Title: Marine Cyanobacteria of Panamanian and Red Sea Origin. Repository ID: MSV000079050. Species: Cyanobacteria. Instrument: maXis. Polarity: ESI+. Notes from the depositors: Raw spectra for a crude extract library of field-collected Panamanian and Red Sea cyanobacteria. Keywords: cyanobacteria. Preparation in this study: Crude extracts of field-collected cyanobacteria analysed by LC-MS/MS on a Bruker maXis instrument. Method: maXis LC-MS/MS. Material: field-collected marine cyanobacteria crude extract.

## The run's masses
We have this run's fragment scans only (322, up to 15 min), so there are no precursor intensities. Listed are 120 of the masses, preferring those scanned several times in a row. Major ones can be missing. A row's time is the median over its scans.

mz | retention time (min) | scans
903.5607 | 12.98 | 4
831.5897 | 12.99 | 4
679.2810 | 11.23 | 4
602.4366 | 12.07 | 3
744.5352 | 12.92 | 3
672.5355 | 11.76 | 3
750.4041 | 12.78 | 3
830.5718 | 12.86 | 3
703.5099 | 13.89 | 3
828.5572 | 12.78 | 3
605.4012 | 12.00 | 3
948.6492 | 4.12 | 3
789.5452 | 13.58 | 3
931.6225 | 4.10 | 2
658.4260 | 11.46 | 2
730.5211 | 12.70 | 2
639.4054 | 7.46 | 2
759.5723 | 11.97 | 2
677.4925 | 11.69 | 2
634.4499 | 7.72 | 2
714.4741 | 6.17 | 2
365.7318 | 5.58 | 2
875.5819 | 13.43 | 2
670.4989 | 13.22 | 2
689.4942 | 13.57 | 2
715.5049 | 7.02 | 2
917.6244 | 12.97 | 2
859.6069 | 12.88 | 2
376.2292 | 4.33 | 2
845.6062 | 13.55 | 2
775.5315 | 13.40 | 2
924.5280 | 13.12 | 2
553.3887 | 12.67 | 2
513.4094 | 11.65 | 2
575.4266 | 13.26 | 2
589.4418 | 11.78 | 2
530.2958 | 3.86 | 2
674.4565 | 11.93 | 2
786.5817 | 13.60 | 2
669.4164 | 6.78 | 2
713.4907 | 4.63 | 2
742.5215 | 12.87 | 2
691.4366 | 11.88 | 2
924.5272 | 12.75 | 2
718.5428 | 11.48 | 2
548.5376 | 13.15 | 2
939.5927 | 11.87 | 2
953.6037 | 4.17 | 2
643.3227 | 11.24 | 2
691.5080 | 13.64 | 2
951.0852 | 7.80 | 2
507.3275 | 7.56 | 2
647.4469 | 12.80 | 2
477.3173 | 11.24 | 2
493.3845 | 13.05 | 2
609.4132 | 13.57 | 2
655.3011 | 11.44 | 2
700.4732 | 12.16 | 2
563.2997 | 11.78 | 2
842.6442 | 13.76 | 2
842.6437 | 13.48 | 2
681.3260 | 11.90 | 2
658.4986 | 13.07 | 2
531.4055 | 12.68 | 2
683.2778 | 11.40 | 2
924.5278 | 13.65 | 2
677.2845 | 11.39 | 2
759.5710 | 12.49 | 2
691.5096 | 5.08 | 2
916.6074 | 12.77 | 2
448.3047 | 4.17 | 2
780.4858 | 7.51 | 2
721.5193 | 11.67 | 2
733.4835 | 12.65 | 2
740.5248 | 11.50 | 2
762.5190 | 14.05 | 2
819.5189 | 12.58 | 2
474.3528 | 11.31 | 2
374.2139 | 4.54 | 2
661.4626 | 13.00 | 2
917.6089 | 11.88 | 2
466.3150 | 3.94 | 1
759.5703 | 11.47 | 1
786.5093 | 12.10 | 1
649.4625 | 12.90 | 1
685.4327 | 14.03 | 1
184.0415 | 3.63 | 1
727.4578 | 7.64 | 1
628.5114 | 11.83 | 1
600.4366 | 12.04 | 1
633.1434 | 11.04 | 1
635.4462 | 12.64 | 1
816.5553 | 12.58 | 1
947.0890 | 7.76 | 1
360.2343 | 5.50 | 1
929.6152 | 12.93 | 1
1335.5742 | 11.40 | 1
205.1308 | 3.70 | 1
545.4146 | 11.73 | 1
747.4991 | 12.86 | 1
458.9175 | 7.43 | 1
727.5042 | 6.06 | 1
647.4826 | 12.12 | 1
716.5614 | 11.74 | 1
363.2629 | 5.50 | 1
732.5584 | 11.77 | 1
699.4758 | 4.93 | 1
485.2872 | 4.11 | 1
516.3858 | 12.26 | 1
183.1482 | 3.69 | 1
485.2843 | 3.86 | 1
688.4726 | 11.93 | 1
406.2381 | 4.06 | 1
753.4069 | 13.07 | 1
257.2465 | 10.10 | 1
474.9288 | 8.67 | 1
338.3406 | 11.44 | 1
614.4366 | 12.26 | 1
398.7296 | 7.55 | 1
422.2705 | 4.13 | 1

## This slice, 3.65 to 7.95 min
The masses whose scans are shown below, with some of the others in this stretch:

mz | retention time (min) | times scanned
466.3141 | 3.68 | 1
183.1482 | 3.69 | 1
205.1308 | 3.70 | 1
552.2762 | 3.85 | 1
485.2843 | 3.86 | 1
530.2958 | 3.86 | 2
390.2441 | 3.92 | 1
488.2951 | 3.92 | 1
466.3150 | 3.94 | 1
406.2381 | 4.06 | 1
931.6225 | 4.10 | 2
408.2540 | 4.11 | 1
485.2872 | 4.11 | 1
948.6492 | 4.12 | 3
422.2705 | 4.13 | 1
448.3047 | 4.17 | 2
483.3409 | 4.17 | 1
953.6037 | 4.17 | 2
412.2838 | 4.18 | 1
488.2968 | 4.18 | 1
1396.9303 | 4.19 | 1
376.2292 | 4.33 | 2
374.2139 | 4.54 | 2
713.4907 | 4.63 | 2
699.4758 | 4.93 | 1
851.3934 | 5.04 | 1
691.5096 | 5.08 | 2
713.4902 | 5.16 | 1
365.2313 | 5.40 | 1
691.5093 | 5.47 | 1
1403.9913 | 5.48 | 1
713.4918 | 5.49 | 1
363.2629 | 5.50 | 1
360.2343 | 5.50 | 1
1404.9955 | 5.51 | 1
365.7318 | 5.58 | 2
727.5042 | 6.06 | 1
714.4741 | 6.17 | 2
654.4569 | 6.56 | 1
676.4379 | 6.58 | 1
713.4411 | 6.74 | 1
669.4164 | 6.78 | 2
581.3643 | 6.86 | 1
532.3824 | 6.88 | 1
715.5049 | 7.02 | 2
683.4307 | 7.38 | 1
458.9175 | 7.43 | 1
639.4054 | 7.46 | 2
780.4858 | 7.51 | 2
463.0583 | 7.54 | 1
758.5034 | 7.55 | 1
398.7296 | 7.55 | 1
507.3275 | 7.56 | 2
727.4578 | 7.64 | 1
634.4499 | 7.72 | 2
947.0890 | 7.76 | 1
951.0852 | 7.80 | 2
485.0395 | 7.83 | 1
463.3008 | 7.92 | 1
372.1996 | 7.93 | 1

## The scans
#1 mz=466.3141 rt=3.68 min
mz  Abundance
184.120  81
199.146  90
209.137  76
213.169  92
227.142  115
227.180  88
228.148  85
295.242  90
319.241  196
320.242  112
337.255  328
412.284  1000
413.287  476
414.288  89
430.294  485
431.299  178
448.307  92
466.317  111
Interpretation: Tentatively glycocholic acid, CC(CCC(=O)NCC(=O)O)C1CCC2C3C(O)CC4CC(O)CCC4(C)C3CC(O)C12C (C26H43NO6, [M+H]+). Class: Steroids and steroid derivatives.
Fragment ions:
  199.146 C15H19+
  209.137 C9H21O5+
  227.142 C16H19O+
  227.180 C17H23+
  319.241 C24H31+
  320.242 C16H34NO5+ loss of C10H10O
  412.284 C26H38NO3+ loss of 3 H2O
  430.294 C26H40NO4+ loss of 2 H2O
  448.307 C26H42NO5+ loss of H2O
  466.317 C26H44NO6+ (precursor)
Ranked candidates for C26H43NO6 [M+H]+:
  67% glycocholic acid, CC(CCC(=O)NCC(=O)O)C1CCC2C3C(O)CC4CC(O)CCC4(C)C3CC(O)C12C
  4% CC(CCC(=O)NCC(=O)O)C1CCC2C3(O)CCC4CC(O)CCC4(C)C3CC(O)C12C
  29% other

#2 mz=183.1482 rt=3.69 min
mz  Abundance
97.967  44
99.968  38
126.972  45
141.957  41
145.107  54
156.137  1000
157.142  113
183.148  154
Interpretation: Tentative composition C10H19N2O+. A better scan would help confirm this.
Fragment ions:
  156.137 C9H18NO+ loss of HCN
  183.148 C10H19N2O+ (precursor)

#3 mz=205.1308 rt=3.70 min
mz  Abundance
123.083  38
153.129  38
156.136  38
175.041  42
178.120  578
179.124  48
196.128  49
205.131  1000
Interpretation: Tentative composition C10H18N2NaO+.
Fragment ions:
  153.129 C10H17O+ loss of HN2Na
  178.120 C9H17NNaO+ loss of HCN
  205.131 C10H18N2NaO+ (precursor)

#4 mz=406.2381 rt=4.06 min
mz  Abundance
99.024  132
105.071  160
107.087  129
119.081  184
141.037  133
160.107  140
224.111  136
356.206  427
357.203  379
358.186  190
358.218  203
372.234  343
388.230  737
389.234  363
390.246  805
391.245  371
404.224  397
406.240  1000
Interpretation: Tentative composition C23H36NO3S+.

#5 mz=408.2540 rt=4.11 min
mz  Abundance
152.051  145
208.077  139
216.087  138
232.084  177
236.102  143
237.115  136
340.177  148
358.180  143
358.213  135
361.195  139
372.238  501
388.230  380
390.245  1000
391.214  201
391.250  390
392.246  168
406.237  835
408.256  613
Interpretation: Tentatively Piriprost, CCCCCC(O)C=CC1c2cc(CCCCC(=O)O)n(-c3ccccc3)c2CC1O (C26H35NO4, [M+H-H2O]+).

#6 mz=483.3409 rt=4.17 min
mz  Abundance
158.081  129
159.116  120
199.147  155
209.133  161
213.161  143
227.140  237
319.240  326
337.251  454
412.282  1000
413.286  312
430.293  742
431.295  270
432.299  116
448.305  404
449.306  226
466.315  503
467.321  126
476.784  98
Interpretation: glycocholic acid, CC(CCC(=O)NCC(=O)O)C1CCC2C3C(O)CC4CC(O)CCC4(C)C3CC(O)C12C or a close isomer (C26H43NO6, [M+NH4]+). Class: Steroids and steroid derivatives.
Fragment ions:
  158.081 C7H12NO3+
  159.116 C12H15+
  199.147 C15H19+
  209.133 C16H17+
  213.161 C11H21N2O2+
  227.140 C11H19N2O3+
  412.282 C26H38NO3+
  430.293 C26H40NO4+ loss of 2 H2O + NH3
  448.305 C26H42NO5+ loss of H2O + NH3
  449.306 C25H41N2O5+
  466.315 C26H44NO6+ loss of NH3
Ranked candidates for C26H43NO6 [M+NH4]+:
  45% glycocholic acid, CC(CCC(=O)NCC(=O)O)C1CCC2C3C(O)CC4CC(O)CCC4(C)C3CC(O)C12C
  7% CC(CCC(=O)NCC(=O)O)C1CCC2C3(O)CCC4CC(O)CCC4(C)C3CC(O)C12C
  4% CC(CCC(=O)NCC(=O)O)C1CCC2C3CC(O)C4CC(O)CCC4(C)C3CC(O)C12C
  44% other

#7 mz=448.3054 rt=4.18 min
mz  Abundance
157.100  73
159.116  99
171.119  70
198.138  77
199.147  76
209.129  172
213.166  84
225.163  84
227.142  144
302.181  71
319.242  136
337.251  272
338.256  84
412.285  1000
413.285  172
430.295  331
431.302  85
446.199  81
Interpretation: Appears at about the same time as scan 6, and together they fit one molecule, C26H43NO6, as [M+NH4]+ there and [M+H-H2O]+ here. Tentatively glycocholic acid, CC(CCC(=O)NCC(=O)O)C1CCC2C3C(O)CC4CC(O)CCC4(C)C3CC(O)C12C (C26H43NO6, [M+H-H2O]+). Class: Steroids and steroid derivatives.
Fragment ions:
  157.100 C12H13+
  159.116 C12H15+
  199.147 C15H19+
  213.166 C16H21+
  225.163 C17H21+
  227.142 C16H19O+
  319.242 C24H31+
  337.251 C24H33O+
  412.285 C26H38NO3+ loss of 2 H2O
  430.295 C26H40NO4+ loss of H2O
Ranked candidates:
  60% glycocholic acid, CC(CCC(=O)NCC(=O)O)C1CCC2C3C(O)CC4CC(O)CCC4(C)C3CC(O)C12C as [M+H-H2O]+
  7% 7-oxo-glycolithocholate, CC(CCC(=O)NCC(=O)O)C1CCC2C3C(=O)CC4CC(O)CCC4(C)C3CCC12C as [M+H]+
  33% other

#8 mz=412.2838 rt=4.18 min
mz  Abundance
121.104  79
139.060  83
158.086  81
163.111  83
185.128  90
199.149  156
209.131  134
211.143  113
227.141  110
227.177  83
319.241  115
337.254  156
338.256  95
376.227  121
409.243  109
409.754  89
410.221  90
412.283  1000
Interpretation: Tentative composition C26H38NO3+.

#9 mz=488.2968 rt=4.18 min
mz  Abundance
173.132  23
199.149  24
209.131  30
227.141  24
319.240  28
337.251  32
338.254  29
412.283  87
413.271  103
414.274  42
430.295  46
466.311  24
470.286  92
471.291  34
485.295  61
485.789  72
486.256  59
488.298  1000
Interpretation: Comes out with scan 6, and the two masses fit one molecule, C26H43NO6, as [M+NH4]+ there and [M+Na]+ here. [M+Na]+ of C26H43NO6; a weak lead is glycocholic acid, CC(CCC(=O)NCC(=O)O)C1CCC2C3C(O)CC4CC(O)CCC4(C)C3CC(O)C12C or something close to it. Class: Steroids and steroid derivatives.
Fragment ions:
  173.132 C13H17+
  199.149 C15H19+
  338.254 C16H36NO6+ loss of C10H7Na
  470.286 C26H41NNaO5+ loss of H2O
  488.298 C26H43NNaO6+ (precursor)

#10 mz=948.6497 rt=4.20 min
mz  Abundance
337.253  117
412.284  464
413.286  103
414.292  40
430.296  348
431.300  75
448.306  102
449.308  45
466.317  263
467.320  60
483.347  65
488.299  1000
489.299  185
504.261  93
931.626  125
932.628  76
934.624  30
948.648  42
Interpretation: Comes out with scan 6, and together they fit one molecule, C26H43NO6, as [M+NH4]+ there and [2M+NH4]+ here. [2M+NH4]+ of C26H43NO6; a weak lead is glycocholic acid, CC(CCC(=O)NCC(=O)O)C1CCC2C3C(O)CC4CC(O)CCC4(C)C3CC(O)C12C or something close to it. Class: Steroids and steroid derivatives. Another ion of the same compound would help confirm this.
Fragment ions:
  931.626 C52H87N2O12+ loss of NH3
  932.628 C51H86N3O12+ loss of CH4
  948.648 C52H90N3O12+ (precursor)

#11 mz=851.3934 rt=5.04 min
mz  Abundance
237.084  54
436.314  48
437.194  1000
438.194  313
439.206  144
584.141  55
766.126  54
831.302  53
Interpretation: Tentative composition C48H60NaO12+. A better scan would help confirm this.

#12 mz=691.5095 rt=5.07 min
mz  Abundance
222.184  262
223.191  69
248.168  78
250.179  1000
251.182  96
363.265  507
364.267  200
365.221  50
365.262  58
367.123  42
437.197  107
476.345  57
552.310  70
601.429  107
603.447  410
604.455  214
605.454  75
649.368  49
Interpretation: [M+H]+ of C37H66N6O6; a weak lead is Almiramide D, C#CCCCCC(C)C(=O)N(C)C(C(=O)N(C)C(C(=O)NC(C(=O)N(C)C(C(=O)NC(C)C(N)=O)C(C)CC)C(C)CC)C(C)C)C(C)C or something close to it. Class: Carboxylic acids and derivatives.
Fragment ions:
  222.184 C14H24NO+
  601.429 C34H57N4O5+ loss of C3H10N2O
  603.447 C34H59N4O5+ loss of C3H8N2O

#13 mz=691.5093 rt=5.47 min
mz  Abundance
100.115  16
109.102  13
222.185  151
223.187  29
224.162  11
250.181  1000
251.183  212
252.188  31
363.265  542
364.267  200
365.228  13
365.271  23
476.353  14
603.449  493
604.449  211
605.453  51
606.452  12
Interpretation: [M+H]+ of C37H66N6O6; a weak lead is Almiramide D, C#CCCCCC(C)C(=O)N(C)C(C(=O)N(C)C(C(=O)NC(C(=O)N(C)C(C(=O)NC(C)C(N)=O)C(C)CC)C(C)CC)C(C)C)C(C)C or something close to it. Class: Carboxylic acids and derivatives.
Fragment ions:
  222.185 C14H24NO+
  250.181 C15H24NO2+
  603.449 C34H59N4O5+ loss of C3H8N2O
  604.449 C33H58N5O5+ loss of C4H9NO

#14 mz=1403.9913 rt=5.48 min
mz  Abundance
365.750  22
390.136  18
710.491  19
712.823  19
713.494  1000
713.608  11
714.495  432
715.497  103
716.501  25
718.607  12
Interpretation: Comes out with scan 13, and together they fit one molecule, C37H66N6O6, as [M+H]+ there and [2M+Na]+ here. That would make the ion C74H132N12NaO12+.

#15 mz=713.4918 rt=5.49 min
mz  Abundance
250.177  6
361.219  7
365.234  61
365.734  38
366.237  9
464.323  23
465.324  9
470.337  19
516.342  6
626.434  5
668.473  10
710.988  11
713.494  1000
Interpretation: Comes out with scan 13, and the two masses fit one molecule, C37H66N6O6, as [M+H]+ there and [M+Na]+ here. That would make the ion C37H66N6NaO6+.
Fragment ions:
  668.473 C36H63N5NaO5+ loss of CH3NO
  713.494 C37H66N6NaO6+ (precursor)

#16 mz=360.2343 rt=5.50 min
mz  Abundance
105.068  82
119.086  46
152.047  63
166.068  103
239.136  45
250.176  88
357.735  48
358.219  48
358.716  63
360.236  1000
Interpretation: Tentative composition C22H34NOS+. A better scan would help confirm this.
Fragment ions:
  105.068 C8H9+
  119.086 C9H11+
  166.068 C9H12NS+ loss of C13H22O
  360.236 C22H34NOS+ (precursor)
Ranked candidates for C22H33NOS [M+H]+:
  24% Curacin D, C=CCC(CCC=CC=CCCC=CC1CSC(C2CC2C)=N1)OC
  9% C=CCC(CCC(C)=CC=CCCC=CC1CSC(C2CC2)=N1)OC
  67% other

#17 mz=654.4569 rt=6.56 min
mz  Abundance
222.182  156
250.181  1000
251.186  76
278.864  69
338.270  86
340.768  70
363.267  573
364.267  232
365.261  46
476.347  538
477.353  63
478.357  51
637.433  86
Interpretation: [M+H]+ of C37H59N5O5; a weak lead is dragonamide A, C#CCCCCC(C)C(=O)N(C)C(C(=O)N(C)C(C(=O)N(C)C(C(=O)N(C)C(Cc1ccccc1)C(N)=O)C(C)C)C(C)C)C(C)C or something close to it. Class: Carboxylic acids and derivatives.
Fragment ions:
  222.182 C9H24N3O3+
  250.181 C15H24NO2+
  338.270 C20H36NO3+
  365.261 C24H33N2O+
  637.433 C37H57N4O5+ loss of NH3
Ranked candidates for C37H59N5O5 [M+H]+:
  43% dragonamide A, C#CCCCCC(C)C(=O)N(C)C(C(=O)N(C)C(C(=O)N(C)C(C(=O)N(C)C(Cc1ccccc1)C(N)=O)C(C)C)C(C)C)C(C)C
  57% other

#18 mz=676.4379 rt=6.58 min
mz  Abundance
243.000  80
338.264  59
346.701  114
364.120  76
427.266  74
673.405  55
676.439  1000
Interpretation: Comes out with scan 17, and together they fit one molecule, C37H59N5O5, as [M+H]+ there and [M+Na]+ here. So this ion is probably C37H59N5NaO5+.

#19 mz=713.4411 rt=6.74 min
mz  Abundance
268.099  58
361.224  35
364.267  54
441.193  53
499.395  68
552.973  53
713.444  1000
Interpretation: Tentative composition C36H66NaO12+. Another ion of the same compound would help confirm this.

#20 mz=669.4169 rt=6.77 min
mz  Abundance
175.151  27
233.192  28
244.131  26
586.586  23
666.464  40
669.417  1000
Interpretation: Ion formula C34H62NaO11+; adduct and structure open. Another ion of the same compound would help confirm this.

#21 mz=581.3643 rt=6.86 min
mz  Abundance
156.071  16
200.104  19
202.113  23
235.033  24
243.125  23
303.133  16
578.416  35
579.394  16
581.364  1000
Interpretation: Tentative composition C30H54NaO9+. A better scan would help confirm this.

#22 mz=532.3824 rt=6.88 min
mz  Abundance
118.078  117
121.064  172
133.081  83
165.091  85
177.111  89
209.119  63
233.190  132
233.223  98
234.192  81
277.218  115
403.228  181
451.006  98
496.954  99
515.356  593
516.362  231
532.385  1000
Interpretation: Tentatively CC(C)(C)CC(C)(C)c1ccc(OCCOCCOCCOCCOCCOCCOCCO)cc1 (C28H50O8, [M+NH4]+). Class: Benzene and substituted derivatives. A better scan would help confirm this.
Fragment ions:
  121.064 C8H9O+
  165.091 C10H13O2+
  209.119 C12H17O3+
  233.190 C16H25O+
  277.218 C18H29O2+
  515.356 C28H51O8+ loss of NH3
  532.385 C28H54NO8+ (precursor)
Ranked candidates for C28H50O8 [M+NH4]+:
  68% CC(C)(C)CC(C)(C)c1ccc(OCCOCCOCCOCCOCCOCCOCCO)cc1
  3% CCCCCC(C)(C)c1ccc(OCCOCCOCCOCCOCCOCCOCCO)cc1
  29% other

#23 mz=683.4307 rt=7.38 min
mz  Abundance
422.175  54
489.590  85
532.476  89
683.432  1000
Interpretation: Tentative composition C35H64NaO11+. Another ion of the same compound would help confirm this.

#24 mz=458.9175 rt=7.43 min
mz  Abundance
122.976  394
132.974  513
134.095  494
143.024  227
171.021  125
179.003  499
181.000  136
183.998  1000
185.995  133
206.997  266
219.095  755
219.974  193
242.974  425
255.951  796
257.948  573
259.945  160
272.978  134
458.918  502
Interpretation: Tentatively Dysideathiazole, CC(CC(=O)NC(CC(C)C(Cl)(Cl)Cl)c1nccs1)C(Cl)(Cl)Cl (C13H16Cl6N2OS, [M+H]+).

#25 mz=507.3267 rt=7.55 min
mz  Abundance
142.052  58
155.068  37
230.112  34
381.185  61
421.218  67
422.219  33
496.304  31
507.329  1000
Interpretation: Likely CCCCCCCC(=O)OC1CCC2(C)OC2C(O)C2=C(C)C(=O)OC2(OC)CC(C)=CCCC1C (C29H46O7, [M+H]+).

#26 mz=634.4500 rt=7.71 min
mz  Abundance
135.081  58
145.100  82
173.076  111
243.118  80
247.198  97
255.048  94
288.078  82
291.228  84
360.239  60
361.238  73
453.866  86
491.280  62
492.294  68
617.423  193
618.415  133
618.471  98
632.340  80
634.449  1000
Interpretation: Tentative composition C33H64NO10+. A better scan would help confirm this.
Fragment ions:
  135.081 C9H11O+
  145.100 C11H13+
  243.118 C19H15+
  255.048 C11H11O7+
  360.239 C18H34NO6+
  491.280 C24H43O10+ loss of C9H21N
  617.423 C33H61O10+ loss of NH3
  618.415 C32H60NO10+ loss of CH4
  634.449 C33H64NO10+ (precursor)

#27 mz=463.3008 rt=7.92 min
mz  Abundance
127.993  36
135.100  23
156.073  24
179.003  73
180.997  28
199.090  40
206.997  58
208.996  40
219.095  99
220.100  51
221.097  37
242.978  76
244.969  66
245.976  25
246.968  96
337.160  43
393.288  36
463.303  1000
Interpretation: Tentative composition C27H43O6+. A better scan would help confirm this.

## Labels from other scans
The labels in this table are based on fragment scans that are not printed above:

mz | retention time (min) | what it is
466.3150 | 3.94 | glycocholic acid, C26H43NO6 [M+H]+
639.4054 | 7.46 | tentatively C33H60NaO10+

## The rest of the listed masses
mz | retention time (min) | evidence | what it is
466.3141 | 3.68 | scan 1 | tentatively glycocholic acid, C26H43NO6 [M+H]+
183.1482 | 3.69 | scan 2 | tentatively C10H19N2O+
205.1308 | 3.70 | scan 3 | tentatively C10H18N2NaO+
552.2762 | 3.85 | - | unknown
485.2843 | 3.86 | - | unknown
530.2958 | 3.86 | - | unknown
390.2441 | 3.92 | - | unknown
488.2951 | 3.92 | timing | probably [M+Na]+ of the molecule that gives 466.3150 (glycocholic acid)
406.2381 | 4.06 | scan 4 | tentatively C23H36NO3S+
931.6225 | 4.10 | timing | probably [2M+H]+ of the molecule that gives 483.3409 (glycocholic acid or an isomer)
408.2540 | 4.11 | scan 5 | tentatively Piriprost, C26H35NO4 [M+H-H2O]+
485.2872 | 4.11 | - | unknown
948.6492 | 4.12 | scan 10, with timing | probably [2M+NH4]+ of the molecule that gives 483.3409 (glycocholic acid or an isomer)
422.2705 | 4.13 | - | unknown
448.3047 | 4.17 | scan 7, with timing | probably [M+H-H2O]+ of the molecule that gives 483.3409 (glycocholic acid or an isomer)
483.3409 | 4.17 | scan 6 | glycocholic acid or an isomer, C26H43NO6 [M+NH4]+
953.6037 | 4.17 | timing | probably [2M+Na]+ of the molecule that gives 483.3409 (glycocholic acid or an isomer)
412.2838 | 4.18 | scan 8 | tentatively C26H38NO3+
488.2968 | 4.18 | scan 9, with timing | probably [M+Na]+ of the molecule that gives 483.3409 (glycocholic acid or an isomer)
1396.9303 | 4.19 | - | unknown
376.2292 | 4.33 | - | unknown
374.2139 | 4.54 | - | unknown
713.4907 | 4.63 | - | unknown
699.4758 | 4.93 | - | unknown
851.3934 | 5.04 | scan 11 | tentatively C48H60NaO12+
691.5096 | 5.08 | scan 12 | tentatively Almiramide D or an isomer, C37H66N6O6 [M+H]+
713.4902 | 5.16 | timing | probably [M+Na]+ of the molecule that gives 691.5096 (tentatively Almiramide D or an isomer)
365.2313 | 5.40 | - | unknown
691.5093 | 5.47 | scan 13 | tentatively Almiramide D or an isomer, C37H66N6O6 [M+H]+
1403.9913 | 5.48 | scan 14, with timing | probably [2M+Na]+ of the molecule that gives 691.5093 (tentatively Almiramide D or an isomer)
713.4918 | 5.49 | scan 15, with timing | probably [M+Na]+ of the molecule that gives 691.5093 (tentatively Almiramide D or an isomer)
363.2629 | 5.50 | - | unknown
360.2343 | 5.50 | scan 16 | tentatively C22H34NOS+
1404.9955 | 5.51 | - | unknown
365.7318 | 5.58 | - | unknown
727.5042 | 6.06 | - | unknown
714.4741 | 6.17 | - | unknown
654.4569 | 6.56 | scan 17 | tentatively dragonamide A or an isomer, C37H59N5O5 [M+H]+
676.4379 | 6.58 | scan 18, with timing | probably [M+Na]+ of the molecule that gives 654.4569 (tentatively dragonamide A or an isomer)
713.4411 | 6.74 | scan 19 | tentatively C36H66NaO12+
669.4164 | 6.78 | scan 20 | probably C34H62NaO11+
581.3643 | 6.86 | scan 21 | tentatively C30H54NaO9+
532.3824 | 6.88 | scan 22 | tentatively CC(C)(C)CC(C)(C)c1ccc(OCCOCCOCCOCCOCCOCCOCCO)cc1, C28H50O8 [M+NH4]+, usually a lab contaminant
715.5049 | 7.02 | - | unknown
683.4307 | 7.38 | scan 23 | tentatively C35H64NaO11+
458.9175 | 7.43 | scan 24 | tentatively Dysideathiazole, C13H16Cl6N2OS [M+H]+
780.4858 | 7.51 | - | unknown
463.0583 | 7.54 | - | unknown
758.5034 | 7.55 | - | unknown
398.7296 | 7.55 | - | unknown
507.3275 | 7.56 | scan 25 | likely CCCCCCCC(=O)OC1CCC2(C)OC2C(O)C2=C(C)C(=O)OC2(OC)CC(C)=CCCC1C, C29H46O7 [M+H]+
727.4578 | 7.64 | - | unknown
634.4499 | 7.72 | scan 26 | tentatively C33H64NO10+
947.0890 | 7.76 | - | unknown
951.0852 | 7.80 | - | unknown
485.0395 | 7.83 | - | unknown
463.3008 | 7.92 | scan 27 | tentatively C27H43O6+
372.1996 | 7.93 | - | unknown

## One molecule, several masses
- At 3.94 min, 2 masses probably come from one molecule, glycocholic acid (C26H43NO6): 466.3150 [M+H]+ and 488.2951 [M+Na]+.
- At 4.17 min, 6 masses probably come from one molecule, glycocholic acid or an isomer (C26H43NO6): 483.3409 [M+NH4]+, 488.2968 [M+Na]+, 448.3047 [M+H-H2O]+, 931.6225 [2M+H]+, 953.6037 [2M+Na]+ and 948.6492 [2M+NH4]+.
- At 5.08 min, 2 masses probably come from one molecule, tentatively Almiramide D or an isomer (C37H66N6O6): 691.5096 [M+H]+ and 713.4902 [M+Na]+.
- At 5.47 min, 3 masses probably come from one molecule, tentatively Almiramide D or an isomer (C37H66N6O6): 691.5093 [M+H]+, 713.4918 [M+Na]+ and 1403.9913 [2M+Na]+.
- At 6.56 min, 2 masses probably come from one molecule, tentatively dragonamide A or an isomer (C37H59N5O5): 654.4569 [M+H]+ and 676.4379 [M+Na]+.